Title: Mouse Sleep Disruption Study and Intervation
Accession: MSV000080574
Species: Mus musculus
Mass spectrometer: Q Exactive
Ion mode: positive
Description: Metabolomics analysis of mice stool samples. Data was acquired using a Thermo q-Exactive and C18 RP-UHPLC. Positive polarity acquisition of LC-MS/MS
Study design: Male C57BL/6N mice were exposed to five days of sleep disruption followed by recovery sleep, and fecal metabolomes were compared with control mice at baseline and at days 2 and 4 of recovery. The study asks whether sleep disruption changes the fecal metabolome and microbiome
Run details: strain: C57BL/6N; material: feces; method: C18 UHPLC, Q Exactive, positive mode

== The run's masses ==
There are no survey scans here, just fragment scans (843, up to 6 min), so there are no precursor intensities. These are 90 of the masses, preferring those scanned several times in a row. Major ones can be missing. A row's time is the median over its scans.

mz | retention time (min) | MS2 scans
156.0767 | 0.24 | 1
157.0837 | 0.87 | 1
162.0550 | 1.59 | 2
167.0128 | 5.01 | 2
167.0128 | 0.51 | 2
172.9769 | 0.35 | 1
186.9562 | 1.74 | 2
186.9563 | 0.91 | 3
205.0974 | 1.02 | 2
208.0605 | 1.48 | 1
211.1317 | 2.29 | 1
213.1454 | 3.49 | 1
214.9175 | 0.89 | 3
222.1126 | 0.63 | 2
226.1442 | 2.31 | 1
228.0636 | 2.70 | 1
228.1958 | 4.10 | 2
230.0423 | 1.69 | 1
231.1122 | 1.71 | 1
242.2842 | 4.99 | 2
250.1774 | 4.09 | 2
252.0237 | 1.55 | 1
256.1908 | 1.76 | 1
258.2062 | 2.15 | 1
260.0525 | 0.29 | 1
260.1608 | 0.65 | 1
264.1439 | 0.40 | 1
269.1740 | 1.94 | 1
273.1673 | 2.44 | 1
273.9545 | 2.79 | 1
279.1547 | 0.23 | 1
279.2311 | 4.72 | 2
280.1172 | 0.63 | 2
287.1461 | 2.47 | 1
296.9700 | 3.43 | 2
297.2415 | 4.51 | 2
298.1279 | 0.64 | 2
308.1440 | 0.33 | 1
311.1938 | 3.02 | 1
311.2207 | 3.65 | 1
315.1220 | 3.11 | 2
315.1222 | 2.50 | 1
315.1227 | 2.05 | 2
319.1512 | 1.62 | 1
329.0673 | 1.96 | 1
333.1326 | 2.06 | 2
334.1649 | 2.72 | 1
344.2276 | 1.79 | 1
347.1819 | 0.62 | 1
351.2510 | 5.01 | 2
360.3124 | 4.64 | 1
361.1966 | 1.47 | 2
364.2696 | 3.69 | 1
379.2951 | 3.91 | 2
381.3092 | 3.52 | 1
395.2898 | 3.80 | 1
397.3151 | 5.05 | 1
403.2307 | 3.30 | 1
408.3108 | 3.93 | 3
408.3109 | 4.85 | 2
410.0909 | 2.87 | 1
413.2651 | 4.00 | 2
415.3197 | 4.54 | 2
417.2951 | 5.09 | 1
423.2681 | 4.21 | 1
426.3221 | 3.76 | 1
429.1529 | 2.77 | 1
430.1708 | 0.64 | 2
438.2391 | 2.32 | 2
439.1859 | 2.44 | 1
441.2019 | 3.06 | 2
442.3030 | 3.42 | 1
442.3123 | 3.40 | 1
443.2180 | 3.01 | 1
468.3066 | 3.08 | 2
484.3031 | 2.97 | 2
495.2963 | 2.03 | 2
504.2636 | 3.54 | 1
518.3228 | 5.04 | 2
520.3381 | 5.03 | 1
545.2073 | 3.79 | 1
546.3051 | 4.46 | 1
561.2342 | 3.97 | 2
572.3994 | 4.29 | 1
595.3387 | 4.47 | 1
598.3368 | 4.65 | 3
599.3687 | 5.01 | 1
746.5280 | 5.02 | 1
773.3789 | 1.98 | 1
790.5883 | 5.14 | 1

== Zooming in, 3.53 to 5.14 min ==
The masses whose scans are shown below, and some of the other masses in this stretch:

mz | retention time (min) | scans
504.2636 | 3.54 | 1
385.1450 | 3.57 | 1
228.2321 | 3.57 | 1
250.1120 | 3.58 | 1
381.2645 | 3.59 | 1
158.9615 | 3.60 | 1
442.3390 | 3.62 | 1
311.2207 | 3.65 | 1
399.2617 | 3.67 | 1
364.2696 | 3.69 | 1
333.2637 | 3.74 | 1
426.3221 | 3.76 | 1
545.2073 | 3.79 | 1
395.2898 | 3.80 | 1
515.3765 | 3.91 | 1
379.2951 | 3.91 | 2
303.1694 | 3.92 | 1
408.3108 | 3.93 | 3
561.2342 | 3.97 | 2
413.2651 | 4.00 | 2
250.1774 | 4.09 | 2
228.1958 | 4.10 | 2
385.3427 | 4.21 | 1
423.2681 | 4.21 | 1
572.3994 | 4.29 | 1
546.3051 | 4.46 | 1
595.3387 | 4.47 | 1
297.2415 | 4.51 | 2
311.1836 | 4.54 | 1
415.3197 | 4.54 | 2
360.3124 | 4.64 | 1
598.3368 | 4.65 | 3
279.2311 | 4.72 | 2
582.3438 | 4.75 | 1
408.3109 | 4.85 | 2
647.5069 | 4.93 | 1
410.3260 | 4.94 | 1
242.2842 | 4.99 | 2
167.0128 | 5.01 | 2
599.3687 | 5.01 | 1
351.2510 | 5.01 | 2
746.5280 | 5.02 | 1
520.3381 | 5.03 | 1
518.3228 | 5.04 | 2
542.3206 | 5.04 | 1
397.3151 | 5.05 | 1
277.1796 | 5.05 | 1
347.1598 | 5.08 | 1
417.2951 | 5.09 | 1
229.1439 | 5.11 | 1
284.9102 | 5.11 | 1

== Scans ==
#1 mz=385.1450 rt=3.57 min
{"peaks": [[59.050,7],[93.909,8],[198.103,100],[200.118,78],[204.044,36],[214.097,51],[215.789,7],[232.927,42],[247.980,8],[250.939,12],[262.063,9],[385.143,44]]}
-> Likely formula C18H20N6O2S ([M+H]+, ion C18H21N6O2S+). Class: Benzene and substituted derivatives.
Structure candidates for C18H20N6O2S [M+H]+, most likely first:
  0.23 Cc1cc(C)nc(Nc2ccc(S(=O)(=O)Nc3nc(C)cc(C)n3)cc2)n1 (in silico)
  0.77 other
Fragment ions:
  m/z 385.143 C18H21N6O2S+ (precursor)
  m/z 214.097 C12H12N3O+
  m/z 200.118 C12H14N3+
  m/z 59.050 C3H7O+

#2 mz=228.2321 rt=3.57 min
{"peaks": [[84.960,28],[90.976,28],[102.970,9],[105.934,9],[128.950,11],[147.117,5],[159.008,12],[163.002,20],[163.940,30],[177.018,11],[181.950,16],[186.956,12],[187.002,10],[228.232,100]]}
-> Tentative composition C14H30NO+. The call may need more than this one scan. Some main peaks are unassigned, so the spectrum may be mixed.

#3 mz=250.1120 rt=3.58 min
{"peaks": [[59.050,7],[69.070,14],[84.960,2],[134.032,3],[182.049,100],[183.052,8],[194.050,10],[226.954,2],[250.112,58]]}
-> Tentatively N-(3-methylbut-2-enyl)-2-methylsulfanyl-7H-purin-6-amine, CSc1nc(NCC=C(C)C)c2[nH]cnc2n1 (C11H15N5S, [M+H]+).
Structure candidates for C11H15N5S [M+H]+, most likely first:
  0.61 N-(3-methylbut-2-enyl)-2-methylsulfanyl-7H-purin-6-amine, CSc1nc(NCC=C(C)C)c2[nH]cnc2n1
  0.39 other
Fragment ions:
  m/z 250.112 C11H16N5S+ (precursor)
  m/z 194.050 C7H8N5S+
  m/z 182.049 C6H8N5S+
  m/z 69.070 C5H9+

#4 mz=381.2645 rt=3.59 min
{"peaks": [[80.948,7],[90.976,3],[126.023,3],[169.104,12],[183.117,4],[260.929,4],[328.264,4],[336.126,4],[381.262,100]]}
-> Tentative composition C22H37O5+. A better scan would help confirm this.

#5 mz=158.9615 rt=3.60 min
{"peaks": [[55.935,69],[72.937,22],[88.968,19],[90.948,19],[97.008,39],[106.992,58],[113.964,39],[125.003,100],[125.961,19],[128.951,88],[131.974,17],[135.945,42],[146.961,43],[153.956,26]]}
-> Reads as salt cluster ion.

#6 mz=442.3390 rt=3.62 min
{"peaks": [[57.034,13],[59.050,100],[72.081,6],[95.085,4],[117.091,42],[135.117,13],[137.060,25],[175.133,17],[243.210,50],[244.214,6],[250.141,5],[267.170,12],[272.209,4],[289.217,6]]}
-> Small ions: 135.117 C10H15+, 72.081 C4H10N+, 59.050 C3H7O+, 57.034 C3H5O+. No confident formula. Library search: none.

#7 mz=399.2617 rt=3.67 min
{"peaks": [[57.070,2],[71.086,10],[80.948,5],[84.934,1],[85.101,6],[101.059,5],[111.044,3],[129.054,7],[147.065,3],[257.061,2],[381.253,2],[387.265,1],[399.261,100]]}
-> Composition C22H36N2NaO3+; not identified further. Another ion of the same compound would help confirm this.
Fragment ions:
  m/z 399.261 C22H36N2NaO3+ (precursor)
  m/z 381.253 C22H34N2NaO2+
  m/z 129.054 C6H9O3+
  m/z 111.044 C6H7O2+
  m/z 101.059 C5H9O2+
  m/z 85.101 C6H13+
  m/z 71.086 C5H11+
  m/z 57.070 C4H9+

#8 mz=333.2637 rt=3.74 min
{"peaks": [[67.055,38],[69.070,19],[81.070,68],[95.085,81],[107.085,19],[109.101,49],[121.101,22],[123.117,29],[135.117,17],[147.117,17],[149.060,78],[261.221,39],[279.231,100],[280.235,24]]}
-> [M+H]+ of C18H36O5; a weak lead is 9,10,11-trihydroxyoctadecanoic acid, CCCCCCCC(O)C(O)C(O)CCCCCCCC(=O)O or something close to it. Class: Fatty Acyls.
Structure candidates for C18H36O5 [M+H]+, most likely first:
  0.12 9,10,11-trihydroxyoctadecanoic acid, CCCCCCCC(O)C(O)C(O)CCCCCCCC(=O)O
  0.05 Isophloionolic acid, O=C(O)CCCCCCCC(O)C(O)CCCCCCCCO
  0.03 9,10,12-trihydroxyoctadecanoic acid, CCCCCCC(O)CC(O)C(O)CCCCCCCC(=O)O
  0.80 other
Fragment ions:
  m/z 279.231 C18H31O2+
  m/z 261.221 C18H29O+
  m/z 147.117 C11H15+
  m/z 135.117 C10H15+
  m/z 123.117 C9H15+
  m/z 121.101 C9H13+
  m/z 109.101 C8H13+
  m/z 107.085 C8H11+
  m/z 95.085 C7H11+
  m/z 81.070 C6H9+
  m/z 69.070 C5H9+
  m/z 67.055 C5H7+

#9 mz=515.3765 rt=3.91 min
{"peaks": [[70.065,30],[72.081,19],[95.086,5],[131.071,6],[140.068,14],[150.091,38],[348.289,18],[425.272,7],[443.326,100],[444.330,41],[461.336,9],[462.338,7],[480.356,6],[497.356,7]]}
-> Small ions: 131.071 C6H11O3+, 95.086 C7H11+, 72.081 C4H10N+, 70.065 C4H8N+. Commonly read as 70.065 (proline immonium), though other structures fit. No confident formula. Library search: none.

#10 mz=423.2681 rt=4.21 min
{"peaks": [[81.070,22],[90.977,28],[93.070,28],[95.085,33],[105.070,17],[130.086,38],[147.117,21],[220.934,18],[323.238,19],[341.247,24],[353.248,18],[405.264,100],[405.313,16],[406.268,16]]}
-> Small ions: 147.117 C11H15+, 105.070 C8H9+, 95.085 C7H11+, 93.070 C7H9+, 81.070 C6H9+. No confident formula. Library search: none.

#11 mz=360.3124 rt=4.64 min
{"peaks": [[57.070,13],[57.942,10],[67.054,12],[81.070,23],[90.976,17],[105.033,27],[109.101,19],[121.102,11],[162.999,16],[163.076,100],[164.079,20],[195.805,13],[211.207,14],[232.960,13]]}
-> Tentative composition C20H42NO4+. A better scan would help confirm this.

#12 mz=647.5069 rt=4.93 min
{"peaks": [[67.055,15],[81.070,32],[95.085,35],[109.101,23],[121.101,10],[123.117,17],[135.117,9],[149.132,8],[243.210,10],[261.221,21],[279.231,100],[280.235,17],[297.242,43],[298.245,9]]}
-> Tentative composition C36H71O9+. Another ion of the same compound would help confirm this.
Fragment ions:
  m/z 297.242 C18H33O3+
  m/z 279.231 C18H31O2+
  m/z 261.221 C18H29O+
  m/z 243.210 C18H27+
  m/z 149.132 C11H17+
  m/z 135.117 C10H15+
  m/z 123.117 C9H15+
  m/z 121.101 C9H13+
  m/z 109.101 C8H13+
  m/z 95.085 C7H11+
  m/z 81.070 C6H9+
  m/z 67.055 C5H7+

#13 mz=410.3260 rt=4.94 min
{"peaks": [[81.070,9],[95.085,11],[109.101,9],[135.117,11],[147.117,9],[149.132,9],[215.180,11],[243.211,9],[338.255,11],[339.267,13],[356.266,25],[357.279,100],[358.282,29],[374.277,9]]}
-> Formula C24H40O4, ion [M+NH4]+. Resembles Deoxycholic acid (C1C(O)CCC2(C)C1CCC1C2CC(O)C2(C)C(C(C)CCC(=O)O)CCC12) but not peak for peak; possibly an isomer. The isomer ChenoDeoxyCholic acid (CC(CCC(=O)O)C1CCC2C3C(O)CC4CC(O)CCC4(C)C3CCC12C) fits about as well. Belongs to Lipids and lipid-like molecules > Steroids and steroid derivatives.
Fragment ions:
  m/z 357.279 C24H37O2+
  m/z 339.267 C24H35O+
  m/z 215.180 C16H23+
  m/z 149.132 C11H17+
  m/z 147.117 C11H15+
  m/z 135.117 C10H15+
  m/z 109.101 C8H13+
  m/z 95.085 C7H11+
  m/z 81.070 C6H9+

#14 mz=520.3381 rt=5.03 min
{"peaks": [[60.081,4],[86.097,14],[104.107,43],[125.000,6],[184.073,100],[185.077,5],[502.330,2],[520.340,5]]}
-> Lipid: LPC 18:2 (C26H50NO7P, [M+H]+).
Fragment ions:
  m/z 520.340 C26H51NO7P+ (precursor)
  m/z 184.073 C5H15NO4P+
  m/z 125.000 C2H6O4P+
  m/z 104.107 C5H14NO+
  m/z 86.097 C5H12N+

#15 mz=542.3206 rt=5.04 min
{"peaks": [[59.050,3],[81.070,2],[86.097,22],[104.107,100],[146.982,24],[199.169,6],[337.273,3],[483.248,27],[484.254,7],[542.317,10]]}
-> Comes out with scan 14, and the two masses fit one molecule, C26H50NO7P, as [M+H]+ there and [M+Na]+ here. The ion is then C26H50NNaO7P+.
Fragment ions:
  m/z 542.317 C26H50NNaO7P+ (precursor)
  m/z 483.248 C23H41NaO7P+
  m/z 199.169 C12H23O2+
  m/z 146.982 C2H5NaO4P+
  m/z 104.107 C5H14NO+
  m/z 86.097 C5H12N+

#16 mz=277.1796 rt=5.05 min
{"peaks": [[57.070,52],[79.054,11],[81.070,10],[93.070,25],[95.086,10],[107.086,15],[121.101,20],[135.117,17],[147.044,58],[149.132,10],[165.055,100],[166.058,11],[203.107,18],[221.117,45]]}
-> Composition C17H25O3+; not identified further.
Fragment ions:
  m/z 221.117 C13H17O3+
  m/z 203.107 C13H15O2+
  m/z 165.055 C9H9O3+
  m/z 149.132 C11H17+
  m/z 147.044 C9H7O2+
  m/z 135.117 C10H15+
  m/z 121.101 C9H13+
  m/z 107.086 C8H11+
  m/z 95.086 C7H11+
  m/z 93.070 C7H9+
  m/z 81.070 C6H9+
  m/z 79.054 C6H7+
  m/z 57.070 C4H9+

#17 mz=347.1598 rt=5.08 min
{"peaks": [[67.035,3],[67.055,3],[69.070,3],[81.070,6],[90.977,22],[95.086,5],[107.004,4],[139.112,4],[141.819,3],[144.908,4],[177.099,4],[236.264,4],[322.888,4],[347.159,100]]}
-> Small ions: 139.112 C9H15O+, 95.086 C7H11+, 81.070 C6H9+, 69.070 C5H9+, 67.055 C5H7+. No confident formula. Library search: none.

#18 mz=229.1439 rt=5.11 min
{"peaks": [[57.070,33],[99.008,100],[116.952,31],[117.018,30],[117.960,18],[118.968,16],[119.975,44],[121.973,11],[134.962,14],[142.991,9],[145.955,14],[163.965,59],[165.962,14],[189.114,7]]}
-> Likely formula C12H20O4 ([M+H]+, ion C12H21O4+). Some main peaks are unassigned, so the spectrum may be mixed.

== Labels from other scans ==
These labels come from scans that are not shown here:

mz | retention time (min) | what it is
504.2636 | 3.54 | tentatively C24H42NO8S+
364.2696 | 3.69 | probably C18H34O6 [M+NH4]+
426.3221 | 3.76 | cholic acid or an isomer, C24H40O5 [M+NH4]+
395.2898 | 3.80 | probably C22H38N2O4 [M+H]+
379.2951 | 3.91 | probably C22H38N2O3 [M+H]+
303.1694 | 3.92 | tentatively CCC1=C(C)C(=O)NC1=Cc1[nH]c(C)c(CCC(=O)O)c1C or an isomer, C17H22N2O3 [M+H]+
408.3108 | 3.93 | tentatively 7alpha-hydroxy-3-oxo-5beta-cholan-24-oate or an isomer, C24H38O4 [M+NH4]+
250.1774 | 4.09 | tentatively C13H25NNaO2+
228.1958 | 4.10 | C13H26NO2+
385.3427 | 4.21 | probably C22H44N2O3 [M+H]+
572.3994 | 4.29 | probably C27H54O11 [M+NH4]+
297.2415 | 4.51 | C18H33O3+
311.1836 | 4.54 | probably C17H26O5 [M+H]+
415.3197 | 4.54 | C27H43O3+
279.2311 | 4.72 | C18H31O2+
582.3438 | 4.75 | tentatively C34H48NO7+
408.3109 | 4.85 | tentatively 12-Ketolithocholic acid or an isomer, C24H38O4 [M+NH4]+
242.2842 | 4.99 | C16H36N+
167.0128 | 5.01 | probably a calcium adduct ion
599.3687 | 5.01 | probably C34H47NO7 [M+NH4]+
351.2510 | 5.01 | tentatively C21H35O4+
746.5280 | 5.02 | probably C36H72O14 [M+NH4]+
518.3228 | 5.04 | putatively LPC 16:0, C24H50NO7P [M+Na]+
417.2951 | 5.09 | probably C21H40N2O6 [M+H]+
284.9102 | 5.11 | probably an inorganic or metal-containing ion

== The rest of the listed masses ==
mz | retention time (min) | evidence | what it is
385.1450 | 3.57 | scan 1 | probably C18H20N6O2S [M+H]+
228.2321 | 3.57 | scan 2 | tentatively C14H30NO+ (the spectrum may be mixed)
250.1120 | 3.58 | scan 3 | tentatively N-(3-methylbut-2-enyl)-2-methylsulfanyl-7H-purin-6-amine, C11H15N5S [M+H]+
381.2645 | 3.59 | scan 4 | tentatively C22H37O5+
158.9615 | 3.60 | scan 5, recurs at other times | probably a salt cluster ion (perhaps background, or a peak's tail)
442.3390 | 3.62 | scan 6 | unassigned
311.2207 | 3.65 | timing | probably [M+H-2H2O]+ of the molecule that gives 364.2696 (C18H34O6)
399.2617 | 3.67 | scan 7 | probably C22H36N2NaO3+
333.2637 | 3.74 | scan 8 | tentatively 9,10,11-trihydroxyoctadecanoic acid or an isomer, C18H36O5 [M+H]+
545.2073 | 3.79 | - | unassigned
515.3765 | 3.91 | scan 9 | unassigned
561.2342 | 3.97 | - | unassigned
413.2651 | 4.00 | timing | probably [M+Na]+ of the molecule that gives 408.3108 (tentatively 7alpha-hydroxy-3-oxo-5beta-cholan-24-oate or an isomer)
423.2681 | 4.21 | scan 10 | unassigned
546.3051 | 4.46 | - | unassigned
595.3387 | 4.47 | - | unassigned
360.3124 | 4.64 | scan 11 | tentatively C20H42NO4+
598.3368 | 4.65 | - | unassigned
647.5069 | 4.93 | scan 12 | tentatively C36H71O9+
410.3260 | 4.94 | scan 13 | tentatively Deoxycholic acid or an isomer, C24H40O4 [M+NH4]+
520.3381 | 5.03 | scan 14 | LPC 18:2, C26H50NO7P [M+H]+
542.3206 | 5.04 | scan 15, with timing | probably [M+Na]+ of the molecule that gives 520.3381 (LPC 18:2)
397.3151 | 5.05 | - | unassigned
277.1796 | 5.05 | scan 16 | C17H25O3+
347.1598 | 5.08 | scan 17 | unassigned
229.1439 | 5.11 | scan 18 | probably C12H20O4 [M+H]+ (the spectrum may be mixed)

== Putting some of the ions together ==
- At 3.69 min, 2 masses probably come from one molecule, C18H34O6: 364.2696 [M+NH4]+ and 311.2207 [M+H-2H2O]+.
- At 3.93 min, 2 masses probably come from one molecule, tentatively 7alpha-hydroxy-3-oxo-5beta-cholan-24-oate or an isomer (C24H38O4): 408.3108 [M+NH4]+ and 413.2651 [M+Na]+.
- At 5.03 min, 2 masses probably come from one molecule, LPC 18:2 (C26H50NO7P): 520.3381 [M+H]+ and 542.3206 [M+Na]+.